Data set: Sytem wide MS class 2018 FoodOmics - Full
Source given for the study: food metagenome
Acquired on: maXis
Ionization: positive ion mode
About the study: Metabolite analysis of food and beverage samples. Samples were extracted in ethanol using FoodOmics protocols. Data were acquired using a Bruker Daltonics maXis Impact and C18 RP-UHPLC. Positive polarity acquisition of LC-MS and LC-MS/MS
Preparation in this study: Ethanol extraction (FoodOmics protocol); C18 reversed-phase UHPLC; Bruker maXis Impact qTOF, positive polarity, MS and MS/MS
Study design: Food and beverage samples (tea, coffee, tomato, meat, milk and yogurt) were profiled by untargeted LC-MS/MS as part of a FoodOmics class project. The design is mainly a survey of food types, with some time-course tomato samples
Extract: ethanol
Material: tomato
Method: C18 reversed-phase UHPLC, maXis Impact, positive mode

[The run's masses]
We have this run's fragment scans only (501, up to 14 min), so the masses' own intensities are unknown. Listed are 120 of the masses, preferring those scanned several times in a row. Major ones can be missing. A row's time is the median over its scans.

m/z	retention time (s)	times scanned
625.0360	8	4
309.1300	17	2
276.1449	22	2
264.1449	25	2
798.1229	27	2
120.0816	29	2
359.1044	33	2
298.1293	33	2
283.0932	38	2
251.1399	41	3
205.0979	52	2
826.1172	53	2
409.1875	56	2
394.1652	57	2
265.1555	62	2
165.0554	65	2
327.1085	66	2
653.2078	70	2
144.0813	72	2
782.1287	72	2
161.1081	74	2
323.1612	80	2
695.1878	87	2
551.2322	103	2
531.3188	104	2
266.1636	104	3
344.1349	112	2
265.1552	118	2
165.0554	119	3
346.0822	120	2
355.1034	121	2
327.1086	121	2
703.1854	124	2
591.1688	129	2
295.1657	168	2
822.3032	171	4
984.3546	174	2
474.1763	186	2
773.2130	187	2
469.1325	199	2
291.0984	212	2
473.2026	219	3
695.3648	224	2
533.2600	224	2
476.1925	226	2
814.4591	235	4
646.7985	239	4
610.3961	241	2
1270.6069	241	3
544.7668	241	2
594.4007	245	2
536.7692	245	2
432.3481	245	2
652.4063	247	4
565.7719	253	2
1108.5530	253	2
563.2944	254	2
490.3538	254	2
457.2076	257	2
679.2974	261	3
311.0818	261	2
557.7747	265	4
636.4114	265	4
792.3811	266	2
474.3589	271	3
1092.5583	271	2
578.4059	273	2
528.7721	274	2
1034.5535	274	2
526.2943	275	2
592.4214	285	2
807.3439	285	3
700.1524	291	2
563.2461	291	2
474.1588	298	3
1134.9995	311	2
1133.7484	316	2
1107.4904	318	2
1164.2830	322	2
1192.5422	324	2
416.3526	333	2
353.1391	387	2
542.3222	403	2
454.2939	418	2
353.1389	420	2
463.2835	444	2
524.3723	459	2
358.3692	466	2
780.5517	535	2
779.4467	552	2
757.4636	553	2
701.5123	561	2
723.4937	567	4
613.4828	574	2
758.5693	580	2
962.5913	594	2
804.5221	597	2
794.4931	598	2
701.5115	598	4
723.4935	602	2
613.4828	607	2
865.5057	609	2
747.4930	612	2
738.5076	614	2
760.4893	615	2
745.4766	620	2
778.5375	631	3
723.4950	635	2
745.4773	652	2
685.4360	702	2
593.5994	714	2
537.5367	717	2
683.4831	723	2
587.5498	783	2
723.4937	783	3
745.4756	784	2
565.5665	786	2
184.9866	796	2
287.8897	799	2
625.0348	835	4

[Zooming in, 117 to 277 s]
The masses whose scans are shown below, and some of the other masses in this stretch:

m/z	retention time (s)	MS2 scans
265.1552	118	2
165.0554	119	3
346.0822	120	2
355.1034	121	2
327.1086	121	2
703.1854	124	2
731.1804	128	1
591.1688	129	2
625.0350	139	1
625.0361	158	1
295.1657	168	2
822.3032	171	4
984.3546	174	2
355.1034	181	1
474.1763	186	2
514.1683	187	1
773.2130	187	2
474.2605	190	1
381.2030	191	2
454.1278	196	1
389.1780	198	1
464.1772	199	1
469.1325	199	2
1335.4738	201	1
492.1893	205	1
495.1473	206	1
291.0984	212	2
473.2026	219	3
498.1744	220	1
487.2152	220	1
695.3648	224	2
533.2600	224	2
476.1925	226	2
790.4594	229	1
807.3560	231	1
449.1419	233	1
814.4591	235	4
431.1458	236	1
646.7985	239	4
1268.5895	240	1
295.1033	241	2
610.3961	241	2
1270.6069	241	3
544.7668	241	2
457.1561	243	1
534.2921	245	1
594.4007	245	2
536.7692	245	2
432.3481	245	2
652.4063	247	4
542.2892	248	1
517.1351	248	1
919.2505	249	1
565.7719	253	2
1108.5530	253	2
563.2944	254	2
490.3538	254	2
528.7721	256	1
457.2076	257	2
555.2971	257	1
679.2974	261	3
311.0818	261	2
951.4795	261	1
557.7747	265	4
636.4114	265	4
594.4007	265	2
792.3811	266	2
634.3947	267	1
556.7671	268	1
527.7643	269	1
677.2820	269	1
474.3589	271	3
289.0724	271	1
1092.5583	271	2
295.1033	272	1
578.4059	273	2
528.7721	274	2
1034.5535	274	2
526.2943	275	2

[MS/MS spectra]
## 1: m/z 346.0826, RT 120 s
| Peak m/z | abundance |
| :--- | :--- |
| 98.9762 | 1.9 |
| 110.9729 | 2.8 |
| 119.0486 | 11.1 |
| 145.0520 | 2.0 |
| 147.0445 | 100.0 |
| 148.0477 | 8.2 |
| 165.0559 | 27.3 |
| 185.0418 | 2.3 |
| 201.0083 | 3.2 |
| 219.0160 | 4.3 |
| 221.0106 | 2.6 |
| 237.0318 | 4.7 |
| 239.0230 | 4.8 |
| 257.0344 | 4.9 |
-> Unassigned.

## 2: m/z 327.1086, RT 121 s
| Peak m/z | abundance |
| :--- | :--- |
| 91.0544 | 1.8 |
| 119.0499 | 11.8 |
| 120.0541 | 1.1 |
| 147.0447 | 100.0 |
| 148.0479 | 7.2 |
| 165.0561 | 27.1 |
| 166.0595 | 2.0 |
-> Losses from the precursor: C6H10O5 to 165.0561, C6H12O6 to 147.0447. Assigned product ions: 165.0561 C9H9O3+, 147.0447 C9H7O2+, 119.0499 C8H7O+. [M+H]+ of C15H18O8; probably Coumaroyl Hexoside, O=C(C=Cc1ccc(O)cc1)OC1OC(CO)C(O)C(O)C1O or a near isomer. Class: Cinnamic acids and derivatives.
Structure candidates for C15H18O8 [M+H]+, most likely first:
- 0.16 Coumaroyl Hexoside, O=C(C=Cc1ccc(O)cc1)OC1OC(CO)C(O)C(O)C1O
- 0.07 O=C(O)C=Cc1ccc(OC2OC(CO)C(O)C(O)C2O)cc1
- 0.04 O=C(C=Cc1ccccc1O)OC1OC(CO)C(O)C(O)C1O
- 0.03 O=C(C=Cc1ccc(O)cc1)OCC1OC(O)C(O)C(O)C1O
- 0.03 O=c1ccc2c(o1)CC(OC1OC(CO)C(O)C(O)C1O)C=C2
- 0.67 other

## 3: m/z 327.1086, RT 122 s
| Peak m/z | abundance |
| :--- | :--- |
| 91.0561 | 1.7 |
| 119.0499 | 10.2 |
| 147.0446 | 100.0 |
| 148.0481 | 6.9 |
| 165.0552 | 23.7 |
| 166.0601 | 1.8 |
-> Losses from the precursor: C6H10O5 to 165.0552, C6H12O6 to 147.0446. Peaks explained: 165.0552 C9H9O3+, 147.0446 C9H7O2+, 119.0499 C8H7O+. [M+H]+ of C15H18O8; probably Coumaroyl Hexoside, O=C(C=Cc1ccc(O)cc1)OC1OC(CO)C(O)C(O)C1O or a near isomer. Class: Cinnamic acids and derivatives.
Structure candidates for C15H18O8 [M+H]+, most likely first:
- 0.16 Coumaroyl Hexoside, O=C(C=Cc1ccc(O)cc1)OC1OC(CO)C(O)C(O)C1O
- 0.07 O=C(O)C=Cc1ccc(OC2OC(CO)C(O)C(O)C2O)cc1
- 0.04 O=C(C=Cc1ccccc1O)OC1OC(CO)C(O)C(O)C1O
- 0.03 O=C(C=Cc1ccc(O)cc1)OCC1OC(O)C(O)C(O)C1O
- 0.03 O=c1ccc2c(o1)CC(OC1OC(CO)C(O)C(O)C1O)C=C2
- 0.67 other

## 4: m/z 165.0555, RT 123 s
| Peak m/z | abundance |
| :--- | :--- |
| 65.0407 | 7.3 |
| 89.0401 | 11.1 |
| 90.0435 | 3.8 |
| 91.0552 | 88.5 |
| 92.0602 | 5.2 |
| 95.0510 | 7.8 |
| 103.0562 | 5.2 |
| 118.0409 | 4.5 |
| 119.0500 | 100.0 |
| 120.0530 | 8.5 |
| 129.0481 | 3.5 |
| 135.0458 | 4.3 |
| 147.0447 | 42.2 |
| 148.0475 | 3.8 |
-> Losses from the precursor: H2O to 147.0447, CH2O2 to 119.0500, C2H2O3 to 91.0552. Tentative composition C9H9O3+. The call may need more than this one scan.

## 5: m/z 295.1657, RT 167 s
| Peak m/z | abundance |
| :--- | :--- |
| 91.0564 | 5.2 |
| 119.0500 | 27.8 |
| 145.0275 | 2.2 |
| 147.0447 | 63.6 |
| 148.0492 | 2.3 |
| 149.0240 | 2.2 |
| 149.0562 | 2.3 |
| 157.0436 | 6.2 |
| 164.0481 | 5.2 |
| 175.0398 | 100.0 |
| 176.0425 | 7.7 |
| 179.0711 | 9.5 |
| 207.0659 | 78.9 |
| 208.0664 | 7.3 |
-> Ion formula C15H23N2O4+; adduct and structure open.

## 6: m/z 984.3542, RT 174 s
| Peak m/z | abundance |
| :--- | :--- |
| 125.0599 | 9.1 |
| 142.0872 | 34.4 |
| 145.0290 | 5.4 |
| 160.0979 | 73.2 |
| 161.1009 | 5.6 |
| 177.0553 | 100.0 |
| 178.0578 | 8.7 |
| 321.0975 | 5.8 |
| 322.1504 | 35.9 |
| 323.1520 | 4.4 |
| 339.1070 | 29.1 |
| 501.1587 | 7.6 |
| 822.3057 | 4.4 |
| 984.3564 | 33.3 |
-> Fragments: 501.1587 C29H25O8+, 322.1504 C13H24NO8+, 177.0553 C10H9O3+, 160.0979 C7H14NO3+, 142.0872 C7H12NO2+, 125.0599 C7H9O2+. Tentative composition C41H62NO26+.

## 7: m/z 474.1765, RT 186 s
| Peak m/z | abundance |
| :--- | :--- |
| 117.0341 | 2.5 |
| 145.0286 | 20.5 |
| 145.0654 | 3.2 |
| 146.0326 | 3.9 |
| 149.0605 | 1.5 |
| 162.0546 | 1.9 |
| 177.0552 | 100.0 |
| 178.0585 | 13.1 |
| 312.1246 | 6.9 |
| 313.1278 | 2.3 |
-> Fragment formulas: 177.0552 C10H9O3+, 145.0286 C9H5O2+. Tentative composition C24H28NO9+.

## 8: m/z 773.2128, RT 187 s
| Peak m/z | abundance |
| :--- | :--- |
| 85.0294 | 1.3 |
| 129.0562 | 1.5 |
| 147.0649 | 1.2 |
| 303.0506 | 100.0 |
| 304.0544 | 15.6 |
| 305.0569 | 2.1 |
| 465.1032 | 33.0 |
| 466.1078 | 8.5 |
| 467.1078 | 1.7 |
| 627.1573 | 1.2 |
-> Fragments: 465.1032 C21H21O12+, 303.0506 C15H11O7+. [M+H]+ of C33H40O21; a weak lead is CC1OC(OCC2OC(Oc3cc(O)c4c(=O)c(OC5OC(CO)C(O)C(O)C5O)c(-c5ccc(O)c(O)c5)oc4c3)C(O)C(O)C2O)C(O)C(O)C1O or something close to it. Class: Flavonoids.

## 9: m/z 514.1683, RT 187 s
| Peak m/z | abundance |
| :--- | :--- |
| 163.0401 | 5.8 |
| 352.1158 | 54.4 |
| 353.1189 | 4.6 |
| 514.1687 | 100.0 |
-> Losses from the precursor: C6H10O5 to 352.1158. Likely formula C24H29NO10 ([M+Na]+, ion C24H29NNaO10+). This ion alone may not settle the call.

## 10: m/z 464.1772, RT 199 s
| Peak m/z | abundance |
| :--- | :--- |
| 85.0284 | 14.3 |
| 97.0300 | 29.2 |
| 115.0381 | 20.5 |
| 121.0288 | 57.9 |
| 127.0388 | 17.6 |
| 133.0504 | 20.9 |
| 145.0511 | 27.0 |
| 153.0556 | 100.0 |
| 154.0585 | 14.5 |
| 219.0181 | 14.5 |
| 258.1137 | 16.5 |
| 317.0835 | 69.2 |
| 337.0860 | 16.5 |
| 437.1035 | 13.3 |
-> [M+NH4]+ of C19H26O12; probably Gaultherin, COC(=O)c1ccccc1OC1OC(COC2OCC(O)C(O)C2O)C(O)C(O)C1O or a near isomer.
Structure candidates for C19H26O12 [M+NH4]+, most likely first:
- 0.28 Gaultherin, COC(=O)c1ccccc1OC1OC(COC2OCC(O)C(O)C2O)C(O)C(O)C1O
- 0.72 other

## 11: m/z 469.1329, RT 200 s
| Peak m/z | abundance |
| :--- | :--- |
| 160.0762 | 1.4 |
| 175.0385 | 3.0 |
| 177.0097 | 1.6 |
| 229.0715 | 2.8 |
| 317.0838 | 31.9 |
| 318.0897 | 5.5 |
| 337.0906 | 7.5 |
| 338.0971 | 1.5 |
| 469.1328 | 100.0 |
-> Comes out with scan 10, and together they fit one molecule, C19H26O12, as [M+NH4]+ there and [M+Na]+ here. That would make the ion C19H26NaO12+.

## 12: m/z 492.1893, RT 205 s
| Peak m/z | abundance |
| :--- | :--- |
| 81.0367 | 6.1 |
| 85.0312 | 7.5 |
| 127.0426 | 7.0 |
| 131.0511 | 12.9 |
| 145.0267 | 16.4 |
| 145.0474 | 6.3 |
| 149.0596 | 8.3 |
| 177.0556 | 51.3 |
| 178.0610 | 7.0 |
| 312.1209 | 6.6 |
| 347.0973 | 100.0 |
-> Tentative composition C24H30NO10+. A better scan would help confirm this.

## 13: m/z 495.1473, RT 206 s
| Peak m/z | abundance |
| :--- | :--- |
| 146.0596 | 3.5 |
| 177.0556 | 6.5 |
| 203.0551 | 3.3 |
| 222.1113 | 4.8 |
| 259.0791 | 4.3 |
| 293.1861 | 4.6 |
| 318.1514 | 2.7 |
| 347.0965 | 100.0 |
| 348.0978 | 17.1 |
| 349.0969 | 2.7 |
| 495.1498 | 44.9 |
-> Assigned product ions: 347.0965 C12H20NaO10+, 259.0791 C9H16NaO7+, 177.0556 C10H9O3+. [M+Na]+ of C21H28O12; a weak lead is 1-O-Cinnamoyl-gentiobiose, O=C(C=Cc1ccccc1)OC1OC(COC2OC(CO)C(O)C(O)C2O)C(O)C(O)C1O or something close to it. Class: Cinnamic acids and derivatives.

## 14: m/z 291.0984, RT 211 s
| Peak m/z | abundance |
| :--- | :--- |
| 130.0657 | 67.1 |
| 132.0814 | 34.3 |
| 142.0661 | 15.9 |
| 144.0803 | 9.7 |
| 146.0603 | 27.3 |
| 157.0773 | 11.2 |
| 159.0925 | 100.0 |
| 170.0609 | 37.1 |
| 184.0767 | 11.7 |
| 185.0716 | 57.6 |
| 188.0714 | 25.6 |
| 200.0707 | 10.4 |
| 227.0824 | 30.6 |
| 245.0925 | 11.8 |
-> Losses from the precursor: CH2O2 to 245.0925, CH2O2 + H2O to 227.0824. Fragments: 227.0824 C13H11N2O2+, 185.0716 C11H9N2O+, 170.0609 C11H8NO+, 159.0925 C10H11N2+, 132.0814 C9H10N+, 130.0657 C9H8N+. [M+H]+ of C14H14N2O5; best candidate, uncertain: Malonyltryptophan, O=C(O)CC(=O)NC(Cc1c[nH]c2ccccc12)C(=O)O. Class: Carboxylic acids and derivatives.
Structure candidates for C14H14N2O5 [M+H]+, most likely first:
- 0.67 Malonyltryptophan, O=C(O)CC(=O)NC(Cc1c[nH]c2ccccc12)C(=O)O
- 0.33 other

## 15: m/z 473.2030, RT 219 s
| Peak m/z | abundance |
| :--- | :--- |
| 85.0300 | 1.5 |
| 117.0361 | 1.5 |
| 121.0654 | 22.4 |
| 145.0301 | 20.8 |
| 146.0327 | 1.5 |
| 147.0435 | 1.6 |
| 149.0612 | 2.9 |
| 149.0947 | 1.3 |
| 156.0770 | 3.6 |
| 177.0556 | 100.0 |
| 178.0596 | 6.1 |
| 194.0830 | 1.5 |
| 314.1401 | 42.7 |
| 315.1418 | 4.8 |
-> Likely formula C22H32O11 ([M+H]+, ion C22H33O11+). A better scan would help confirm this.

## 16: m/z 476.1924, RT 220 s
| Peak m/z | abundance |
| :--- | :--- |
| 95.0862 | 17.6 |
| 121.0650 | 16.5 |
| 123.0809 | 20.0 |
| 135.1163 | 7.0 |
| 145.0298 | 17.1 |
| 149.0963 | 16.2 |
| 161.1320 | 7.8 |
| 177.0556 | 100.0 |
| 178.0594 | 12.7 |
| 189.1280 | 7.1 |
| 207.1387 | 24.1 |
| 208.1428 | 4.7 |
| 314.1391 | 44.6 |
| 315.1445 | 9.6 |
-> Losses from the precursor: C6H10O5 to 314.1391. Fragment formulas: 314.1391 C18H20NO4+, 207.1387 C13H19O2+, 177.0556 C10H9O3+. Likely formula C24H29NO9 ([M+H]+, ion C24H30NO9+).
Structure candidates for C24H29NO9 [M+H]+, most likely first:
- 0.23 N-feruloyl tyramine-4-O-glucoside, COc1cc(C=CC(=O)NCCc2ccc(OC3OC(CO)C(O)C(O)C3O)cc2)ccc1O
- 0.13 COc1cc(C=CC(=O)NCCc2ccc(O)cc2)ccc1OC1OC(CO)C(O)C(O)C1O
- 0.64 other

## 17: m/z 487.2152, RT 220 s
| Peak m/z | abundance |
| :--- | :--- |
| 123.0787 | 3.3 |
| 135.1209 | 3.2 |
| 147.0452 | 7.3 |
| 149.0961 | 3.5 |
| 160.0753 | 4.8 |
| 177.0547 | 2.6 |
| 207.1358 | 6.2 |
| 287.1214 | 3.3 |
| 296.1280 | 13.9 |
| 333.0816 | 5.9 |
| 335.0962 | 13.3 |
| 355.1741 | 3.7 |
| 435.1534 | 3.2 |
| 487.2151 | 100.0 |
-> Losses from the precursor: C5H8O4 to 355.1741.

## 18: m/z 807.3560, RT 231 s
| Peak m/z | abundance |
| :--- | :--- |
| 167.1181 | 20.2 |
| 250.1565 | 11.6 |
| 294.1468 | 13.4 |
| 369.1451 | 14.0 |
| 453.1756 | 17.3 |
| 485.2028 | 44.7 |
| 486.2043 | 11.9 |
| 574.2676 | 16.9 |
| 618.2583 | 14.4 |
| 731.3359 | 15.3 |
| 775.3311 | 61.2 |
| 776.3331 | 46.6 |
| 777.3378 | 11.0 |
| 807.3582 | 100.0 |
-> Losses from the precursor: CH4O to 775.3311.

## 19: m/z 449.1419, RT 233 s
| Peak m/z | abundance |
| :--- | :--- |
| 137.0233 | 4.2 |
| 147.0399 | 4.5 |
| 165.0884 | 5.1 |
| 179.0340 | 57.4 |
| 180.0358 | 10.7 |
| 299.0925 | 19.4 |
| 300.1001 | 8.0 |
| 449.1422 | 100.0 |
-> Tentative composition C20H26NaO10+. This ion alone may not settle the call.

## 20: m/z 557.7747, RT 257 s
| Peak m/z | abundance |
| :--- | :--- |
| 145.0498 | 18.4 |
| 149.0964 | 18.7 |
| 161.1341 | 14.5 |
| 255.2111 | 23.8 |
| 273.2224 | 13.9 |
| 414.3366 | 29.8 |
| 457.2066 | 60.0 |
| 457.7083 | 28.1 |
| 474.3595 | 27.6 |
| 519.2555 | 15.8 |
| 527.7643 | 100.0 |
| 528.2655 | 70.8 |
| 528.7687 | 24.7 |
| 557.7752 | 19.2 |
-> Losses from the precursor: CH2O to 527.7643. By mass alone: 161.1341 C12H17+.

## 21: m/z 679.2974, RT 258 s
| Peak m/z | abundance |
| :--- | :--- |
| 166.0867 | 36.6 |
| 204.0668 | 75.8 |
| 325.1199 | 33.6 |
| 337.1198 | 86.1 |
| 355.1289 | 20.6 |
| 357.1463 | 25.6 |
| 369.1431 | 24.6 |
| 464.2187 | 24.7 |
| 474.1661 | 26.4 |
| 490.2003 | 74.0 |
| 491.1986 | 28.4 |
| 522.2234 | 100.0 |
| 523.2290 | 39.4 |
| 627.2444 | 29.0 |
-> Fragment formulas: 627.2444 C34H35N4O8+, 490.2003 C27H28N3O6+, 337.1198 C19H17N2O4+, 325.1199 C18H17N2O4+, 204.0668 C11H10NO3+, 166.0867 C9H12NO2+. [M+H]+ of C35H42N4O10; best candidate, uncertain: Hv-NCC-1, COC(=O)C1C(=O)c2c([nH]c(Cc3[nH]c(C=O)c(C)c3CCO)c2C)C1c1[nH]c(CC2NC(=O)C(C(O)CO)=C2C)c(C)c1CCC(=O)O. Class: Tetrapyrroles and derivatives.
Structure candidates for C35H42N4O10 [M+H]+, most likely first:
- 0.65 Hv-NCC-1, COC(=O)C1C(=O)c2c([nH]c(Cc3[nH]c(C=O)c(C)c3CCO)c2C)C1c1[nH]c(CC2NC(=O)C(C(O)CO)=C2C)c(C)c1CCC(=O)O
- 0.35 other

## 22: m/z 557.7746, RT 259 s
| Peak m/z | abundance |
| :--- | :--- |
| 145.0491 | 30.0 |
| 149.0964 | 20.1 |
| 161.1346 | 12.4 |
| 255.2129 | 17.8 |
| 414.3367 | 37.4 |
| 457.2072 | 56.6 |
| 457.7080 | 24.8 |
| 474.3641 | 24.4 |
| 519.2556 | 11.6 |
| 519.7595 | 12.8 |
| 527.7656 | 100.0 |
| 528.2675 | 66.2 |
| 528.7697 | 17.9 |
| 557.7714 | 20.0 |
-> Losses from the precursor: CH2O to 527.7656.

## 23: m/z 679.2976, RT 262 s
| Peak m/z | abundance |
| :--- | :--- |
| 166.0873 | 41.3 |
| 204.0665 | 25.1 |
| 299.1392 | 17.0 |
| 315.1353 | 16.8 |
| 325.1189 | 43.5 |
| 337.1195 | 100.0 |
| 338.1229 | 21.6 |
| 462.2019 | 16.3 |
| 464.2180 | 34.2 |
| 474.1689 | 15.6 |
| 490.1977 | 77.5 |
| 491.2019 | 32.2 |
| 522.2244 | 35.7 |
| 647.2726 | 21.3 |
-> Losses from the precursor: CH4O to 647.2726. Peaks explained: 490.1977 C27H28N3O6+, 337.1195 C19H17N2O4+, 325.1189 C18H17N2O4+. [M+H]+ of C35H42N4O10; best candidate, uncertain: Hv-NCC-1, COC(=O)C1C(=O)c2c([nH]c(Cc3[nH]c(C=O)c(C)c3CCO)c2C)C1c1[nH]c(CC2NC(=O)C(C(O)CO)=C2C)c(C)c1CCC(=O)O. Class: Tetrapyrroles and derivatives.
Structure candidates for C35H42N4O10 [M+H]+, most likely first:
- 0.69 Hv-NCC-1, COC(=O)C1C(=O)c2c([nH]c(Cc3[nH]c(C=O)c(C)c3CCO)c2C)C1c1[nH]c(CC2NC(=O)C(C(O)CO)=C2C)c(C)c1CCC(=O)O
- 0.31 other

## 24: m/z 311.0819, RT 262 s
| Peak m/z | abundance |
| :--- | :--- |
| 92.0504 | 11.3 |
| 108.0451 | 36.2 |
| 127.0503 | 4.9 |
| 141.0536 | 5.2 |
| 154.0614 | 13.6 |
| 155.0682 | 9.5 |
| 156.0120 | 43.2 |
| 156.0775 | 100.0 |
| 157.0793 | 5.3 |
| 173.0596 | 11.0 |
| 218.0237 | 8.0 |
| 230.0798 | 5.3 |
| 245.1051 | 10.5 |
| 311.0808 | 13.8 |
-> Fragments: 156.0775 C6H10N3O2+, 156.0120 C6H6NO2S+, 108.0451 C6H6NO+. [M+H]+ of C12H14N4O4S, probably Sulfadimethoxine, COc1cc(NS(=O)(=O)c2ccc(N)cc2)nc(OC)n1. Class: Benzene and substituted derivatives.
Structure candidates for C12H14N4O4S [M+H]+, most likely first:
- 0.79 Sulfadimethoxine, COc1cc(NS(=O)(=O)c2ccc(N)cc2)nc(OC)n1
- 0.09 sulphamoprine, COc1cc(OC)nc(NS(=O)(=O)c2ccc(N)cc2)n1
- 0.05 Sulfadoxine, COc1ncnc(NS(=O)(=O)c2ccc(N)cc2)c1OC
- 0.07 other

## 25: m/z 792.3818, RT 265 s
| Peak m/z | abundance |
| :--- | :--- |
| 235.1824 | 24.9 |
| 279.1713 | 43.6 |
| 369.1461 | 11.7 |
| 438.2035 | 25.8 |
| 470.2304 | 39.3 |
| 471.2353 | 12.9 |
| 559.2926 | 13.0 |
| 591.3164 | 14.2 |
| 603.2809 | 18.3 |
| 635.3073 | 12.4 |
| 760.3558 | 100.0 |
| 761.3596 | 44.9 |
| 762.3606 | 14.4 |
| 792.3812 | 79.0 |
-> Losses from the precursor: CH4O to 760.3558. Tentative composition C38H59NNaO15+. This ion alone may not settle the call.

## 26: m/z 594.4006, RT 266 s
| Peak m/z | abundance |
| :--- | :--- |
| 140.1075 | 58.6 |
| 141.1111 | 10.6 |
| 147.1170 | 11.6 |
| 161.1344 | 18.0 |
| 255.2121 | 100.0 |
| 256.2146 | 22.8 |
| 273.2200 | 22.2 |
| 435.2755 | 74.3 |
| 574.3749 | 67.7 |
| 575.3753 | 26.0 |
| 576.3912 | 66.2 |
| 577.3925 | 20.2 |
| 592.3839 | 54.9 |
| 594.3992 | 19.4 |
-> Losses from the precursor: H2O to 576.3912. Fragment formulas: 576.3912 C33H54NO7+, 435.2755 C25H39O6+, 255.2121 C19H27+, 140.1075 C8H14NO+. Tentative composition C33H56NO8+.

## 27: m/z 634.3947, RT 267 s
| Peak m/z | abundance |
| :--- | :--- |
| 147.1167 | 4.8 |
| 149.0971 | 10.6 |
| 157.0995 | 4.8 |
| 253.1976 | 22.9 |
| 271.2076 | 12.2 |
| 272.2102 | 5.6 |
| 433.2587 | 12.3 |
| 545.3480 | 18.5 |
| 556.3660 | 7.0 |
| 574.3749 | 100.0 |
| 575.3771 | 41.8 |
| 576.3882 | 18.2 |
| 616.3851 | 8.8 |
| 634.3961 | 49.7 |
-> Peaks explained: 574.3749 C33H52NO7+, 545.3480 C32H49O7+, 253.1976 C19H25+. Likely formula C35H55NO9 ([M+H]+, ion C35H56NO9+). Class: Steroids and steroid derivatives.
Structure candidates for C35H55NO9 [M+H]+, most likely first:
- 0.19 CC(=O)OC1CC(C)CNC12OC1CC3C4CC=C5CC(OC6OC(CO)C(O)C(O)C6O)CCC5(C)C4CCC3(C)C1C2C (in silico)
- 0.81 other

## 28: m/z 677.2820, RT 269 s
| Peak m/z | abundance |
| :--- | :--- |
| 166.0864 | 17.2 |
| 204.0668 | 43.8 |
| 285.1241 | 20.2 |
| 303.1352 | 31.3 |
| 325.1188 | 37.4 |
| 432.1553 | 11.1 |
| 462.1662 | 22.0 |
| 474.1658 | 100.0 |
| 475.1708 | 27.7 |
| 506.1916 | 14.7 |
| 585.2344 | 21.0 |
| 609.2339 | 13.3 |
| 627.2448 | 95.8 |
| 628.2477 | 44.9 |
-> Assigned ions: 627.2448 C34H35N4O8+, 325.1188 C18H17N2O4+, 303.1352 C16H19N2O4+, 204.0668 C11H10NO3+. Likely formula C35H40N4O10 ([M+H]+, ion C35H41N4O10+). Class: Tetrapyrroles and derivatives.
Structure candidates for C35H40N4O10 [M+H]+, most likely first:
- 0.11 Ep-PxB-3, COC(=O)C1C(=O)c2c([nH]c(Cc3[nH]c(C=O)c(C)c3CCO)c2C)C1c1[nH]c(C=C2NC(=O)C(C(O)CO)=C2C)c(C)c1CCC(=O)O (in silico)
- 0.89 other

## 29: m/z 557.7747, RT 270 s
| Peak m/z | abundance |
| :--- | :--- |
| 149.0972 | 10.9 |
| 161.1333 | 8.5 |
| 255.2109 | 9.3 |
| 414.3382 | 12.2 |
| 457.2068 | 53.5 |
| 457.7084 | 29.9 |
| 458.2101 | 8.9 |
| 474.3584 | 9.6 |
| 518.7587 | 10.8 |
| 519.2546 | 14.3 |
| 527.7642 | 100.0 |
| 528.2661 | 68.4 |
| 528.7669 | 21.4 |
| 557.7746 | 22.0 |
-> Losses from the precursor: CH2O to 527.7642. By mass alone: 161.1333 C12H17+, 149.0972 C10H13O+.

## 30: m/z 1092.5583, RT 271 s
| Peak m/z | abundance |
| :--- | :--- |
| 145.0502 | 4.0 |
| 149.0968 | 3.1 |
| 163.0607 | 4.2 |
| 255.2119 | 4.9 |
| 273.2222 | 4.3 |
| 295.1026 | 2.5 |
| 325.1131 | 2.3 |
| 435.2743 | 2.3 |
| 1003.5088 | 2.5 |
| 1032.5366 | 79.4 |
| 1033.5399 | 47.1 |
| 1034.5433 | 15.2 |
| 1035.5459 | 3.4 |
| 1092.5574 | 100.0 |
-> Losses from the precursor: C2H4O2 to 1032.5366. Assigned product ions: 1032.5366 C50H82NO21+, 273.2222 C19H29O+, 255.2119 C19H27+, 163.0607 C6H11O5+, 145.0502 C6H9O4+. Tentative composition C52H86NO23+.
Structure candidates for C52H85NO23 [M+H]+, most likely first:
- 0.40 CC(=O)OC1CC(C)CNC12OC1CC3C4CCC5CC(OC6OC(CO)C(OC7OC(CO)C(O)C(OC8OCC(O)C(O)C8O)C7OC7OC(CO)C(O)C(O)C7O)C(O)C6O)CCC5(C)C4CCC3(C)C1C2C
- 0.60 other

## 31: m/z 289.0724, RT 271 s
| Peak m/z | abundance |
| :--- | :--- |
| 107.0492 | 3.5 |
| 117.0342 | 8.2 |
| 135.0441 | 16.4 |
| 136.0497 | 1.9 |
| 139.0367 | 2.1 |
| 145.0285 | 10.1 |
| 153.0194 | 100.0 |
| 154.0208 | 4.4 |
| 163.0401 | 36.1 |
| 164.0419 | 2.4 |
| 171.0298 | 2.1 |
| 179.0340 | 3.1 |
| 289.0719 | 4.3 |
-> Assigned product ions: 163.0401 C9H7O3+, 153.0194 C7H5O4+, 145.0285 C9H5O2+, 135.0441 C8H7O2+. [M+H]+, C15H12O6, O=C1CC(c2ccc(O)c(O)c2)Oc2cc(O)cc(O)c21, Eriodictyol [level 2] The spectrum does not separate it from O=C1c2cc(O)cc(O)c2OCC1c1ccc(O)c(O)c1. Class: Phenylpropanoids and polyketides / Flavonoids.

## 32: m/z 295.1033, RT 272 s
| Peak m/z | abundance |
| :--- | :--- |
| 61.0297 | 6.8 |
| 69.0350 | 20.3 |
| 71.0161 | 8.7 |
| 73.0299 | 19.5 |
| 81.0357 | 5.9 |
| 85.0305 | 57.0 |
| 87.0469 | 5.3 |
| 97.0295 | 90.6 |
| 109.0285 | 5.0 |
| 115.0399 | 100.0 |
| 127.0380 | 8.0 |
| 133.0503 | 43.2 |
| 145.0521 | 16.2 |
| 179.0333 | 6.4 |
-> Losses from the precursor: C6H10O5 to 133.0503, C6H12O6 to 115.0399. By mass alone: 115.0399 C5H7O3+, 97.0295 C5H5O2+.

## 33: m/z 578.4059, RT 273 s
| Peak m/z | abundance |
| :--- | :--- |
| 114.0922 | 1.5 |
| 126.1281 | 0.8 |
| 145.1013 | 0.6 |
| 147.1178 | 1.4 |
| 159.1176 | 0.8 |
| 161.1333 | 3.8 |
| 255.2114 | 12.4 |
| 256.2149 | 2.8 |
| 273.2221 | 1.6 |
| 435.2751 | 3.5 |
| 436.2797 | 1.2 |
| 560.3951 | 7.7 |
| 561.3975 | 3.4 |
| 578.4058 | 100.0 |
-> Losses from the precursor: H2O to 560.3951. Fragments: 560.3951 C33H54NO6+, 435.2751 C25H39O6+, 255.2114 C19H27+, 161.1333 C12H17+. [M+H]+ of C33H55NO7; probably CC1CCC2(NC1)OC1CC3C4CCC5CC(OC6OC(CO)C(O)C(O)C6O)CCC5(C)C4CCC3(C)C1C2C or a near isomer. Class: Steroids and steroid derivatives.

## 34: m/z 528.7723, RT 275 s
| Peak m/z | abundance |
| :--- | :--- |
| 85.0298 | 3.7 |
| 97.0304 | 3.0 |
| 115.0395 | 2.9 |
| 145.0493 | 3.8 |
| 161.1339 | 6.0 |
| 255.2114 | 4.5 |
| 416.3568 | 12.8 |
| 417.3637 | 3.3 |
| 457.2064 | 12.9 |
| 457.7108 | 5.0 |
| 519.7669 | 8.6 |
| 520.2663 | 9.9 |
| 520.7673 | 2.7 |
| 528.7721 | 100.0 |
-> By mass alone: 161.1339 C12H17+, 115.0395 C5H7O3+, 85.0298 C4H5O2+.

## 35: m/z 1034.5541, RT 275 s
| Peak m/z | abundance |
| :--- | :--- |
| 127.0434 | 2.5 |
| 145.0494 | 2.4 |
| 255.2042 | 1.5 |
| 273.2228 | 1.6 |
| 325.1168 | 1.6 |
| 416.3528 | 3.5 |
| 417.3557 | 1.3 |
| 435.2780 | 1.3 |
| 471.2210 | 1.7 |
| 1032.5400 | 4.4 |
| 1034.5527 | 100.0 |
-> Assigned ions: 471.2210 C30H31O5+, 416.3528 C27H46NO2+, 145.0494 C6H9O4+. Ion formula C50H84NO21+; adduct and structure open. Class: Steroids and steroid derivatives.

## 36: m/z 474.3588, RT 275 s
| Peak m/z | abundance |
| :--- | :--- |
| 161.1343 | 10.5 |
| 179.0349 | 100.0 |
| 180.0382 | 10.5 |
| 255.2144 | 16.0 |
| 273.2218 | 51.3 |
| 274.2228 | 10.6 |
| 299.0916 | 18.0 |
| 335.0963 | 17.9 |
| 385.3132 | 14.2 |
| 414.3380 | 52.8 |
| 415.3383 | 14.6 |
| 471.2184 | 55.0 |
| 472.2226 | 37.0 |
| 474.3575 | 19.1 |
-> Losses from the precursor: C2H4O2 to 414.3380. Ion formula C29H48NO4+; adduct and structure open. Class: Steroids and steroid derivatives. A better scan would help confirm this.

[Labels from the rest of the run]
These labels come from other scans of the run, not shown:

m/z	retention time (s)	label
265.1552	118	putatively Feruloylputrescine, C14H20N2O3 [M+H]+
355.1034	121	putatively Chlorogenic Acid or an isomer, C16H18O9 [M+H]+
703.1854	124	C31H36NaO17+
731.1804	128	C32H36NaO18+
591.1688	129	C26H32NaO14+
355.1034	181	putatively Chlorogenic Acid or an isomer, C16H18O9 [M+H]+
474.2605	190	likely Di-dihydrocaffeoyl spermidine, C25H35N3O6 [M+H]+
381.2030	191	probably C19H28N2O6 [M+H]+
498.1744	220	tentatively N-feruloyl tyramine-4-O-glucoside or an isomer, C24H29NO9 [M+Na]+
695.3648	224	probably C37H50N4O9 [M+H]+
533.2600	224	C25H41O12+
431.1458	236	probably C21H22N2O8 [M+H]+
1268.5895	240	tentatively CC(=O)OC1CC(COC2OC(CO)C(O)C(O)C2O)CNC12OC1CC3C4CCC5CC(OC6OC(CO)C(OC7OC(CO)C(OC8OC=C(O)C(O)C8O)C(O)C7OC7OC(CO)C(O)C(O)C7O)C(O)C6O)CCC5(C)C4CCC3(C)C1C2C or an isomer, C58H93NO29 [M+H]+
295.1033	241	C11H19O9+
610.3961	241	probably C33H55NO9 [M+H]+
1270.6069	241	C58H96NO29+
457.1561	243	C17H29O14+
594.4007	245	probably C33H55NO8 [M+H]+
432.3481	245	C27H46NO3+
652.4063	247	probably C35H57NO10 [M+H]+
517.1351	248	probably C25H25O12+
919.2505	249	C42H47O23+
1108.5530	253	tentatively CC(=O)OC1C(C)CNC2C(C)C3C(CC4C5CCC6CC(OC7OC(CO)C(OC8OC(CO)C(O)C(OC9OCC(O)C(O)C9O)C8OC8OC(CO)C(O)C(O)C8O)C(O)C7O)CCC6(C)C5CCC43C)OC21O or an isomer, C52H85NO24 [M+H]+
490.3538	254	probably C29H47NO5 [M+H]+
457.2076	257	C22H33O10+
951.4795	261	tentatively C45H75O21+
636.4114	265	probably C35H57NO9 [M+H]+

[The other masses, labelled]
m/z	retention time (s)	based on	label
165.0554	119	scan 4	tentatively C9H9O3+
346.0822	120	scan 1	unknown
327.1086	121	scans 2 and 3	likely Coumaroyl Hexoside or an isomer, C15H18O8 [M+H]+
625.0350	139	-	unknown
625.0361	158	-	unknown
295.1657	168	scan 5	C15H23N2O4+
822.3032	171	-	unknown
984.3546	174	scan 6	tentatively C41H62NO26+
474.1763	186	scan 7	tentatively C24H28NO9+
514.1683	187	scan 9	probably C24H29NO10 [M+Na]+
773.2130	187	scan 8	tentatively CC1OC(OCC2OC(Oc3cc(O)c4c(=O)c(OC5OC(CO)C(O)C(O)C5O)c(-c5ccc(O)c(O)c5)oc4c3)C(O)C(O)C2O)C(O)C(O)C1O or an isomer, C33H40O21 [M+H]+
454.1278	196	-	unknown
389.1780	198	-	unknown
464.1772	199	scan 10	likely Gaultherin or an isomer, C19H26O12 [M+NH4]+
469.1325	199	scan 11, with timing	probably [M+Na]+ of the molecule that gives 464.1772 (likely Gaultherin or an isomer)
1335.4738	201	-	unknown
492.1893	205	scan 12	tentatively C24H30NO10+
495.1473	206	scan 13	tentatively 1-O-Cinnamoyl-gentiobiose or an isomer, C21H28O12 [M+Na]+
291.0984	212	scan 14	tentatively Malonyltryptophan, C14H14N2O5 [M+H]+
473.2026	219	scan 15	probably C22H32O11 [M+H]+
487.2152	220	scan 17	unknown
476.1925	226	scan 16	probably C24H29NO9 [M+H]+
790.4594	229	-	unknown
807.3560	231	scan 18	unknown
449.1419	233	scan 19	tentatively C20H26NaO10+
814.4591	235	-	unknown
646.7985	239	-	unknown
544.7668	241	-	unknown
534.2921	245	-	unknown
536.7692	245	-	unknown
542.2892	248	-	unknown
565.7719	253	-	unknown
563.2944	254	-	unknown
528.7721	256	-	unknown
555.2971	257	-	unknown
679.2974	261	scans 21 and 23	tentatively Hv-NCC-1, C35H42N4O10 [M+H]+
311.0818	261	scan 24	likely Sulfadimethoxine, C12H14N4O4S [M+H]+, often an added standard
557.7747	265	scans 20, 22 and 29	unknown
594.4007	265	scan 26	tentatively C33H56NO8+
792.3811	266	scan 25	tentatively C38H59NNaO15+
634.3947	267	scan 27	probably C35H55NO9 [M+H]+
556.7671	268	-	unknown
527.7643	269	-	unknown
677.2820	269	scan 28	probably C35H40N4O10 [M+H]+
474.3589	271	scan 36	probably C29H48NO4+
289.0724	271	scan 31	putatively Eriodictyol or an isomer, C15H12O6 [M+H]+
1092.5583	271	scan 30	tentatively C52H86NO23+
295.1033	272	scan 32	unknown
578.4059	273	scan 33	likely CC1CCC2(NC1)OC1CC3C4CCC5CC(OC6OC(CO)C(O)C(O)C6O)CCC5(C)C4CCC3(C)C1C2C or an isomer, C33H55NO7 [M+H]+
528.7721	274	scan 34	unknown
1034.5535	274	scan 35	C50H84NO21+
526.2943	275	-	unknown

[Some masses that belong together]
- At 199 s, 2 masses probably come from one molecule, likely Gaultherin or an isomer (C19H26O12): 464.1772 [M+NH4]+ and 469.1325 [M+Na]+.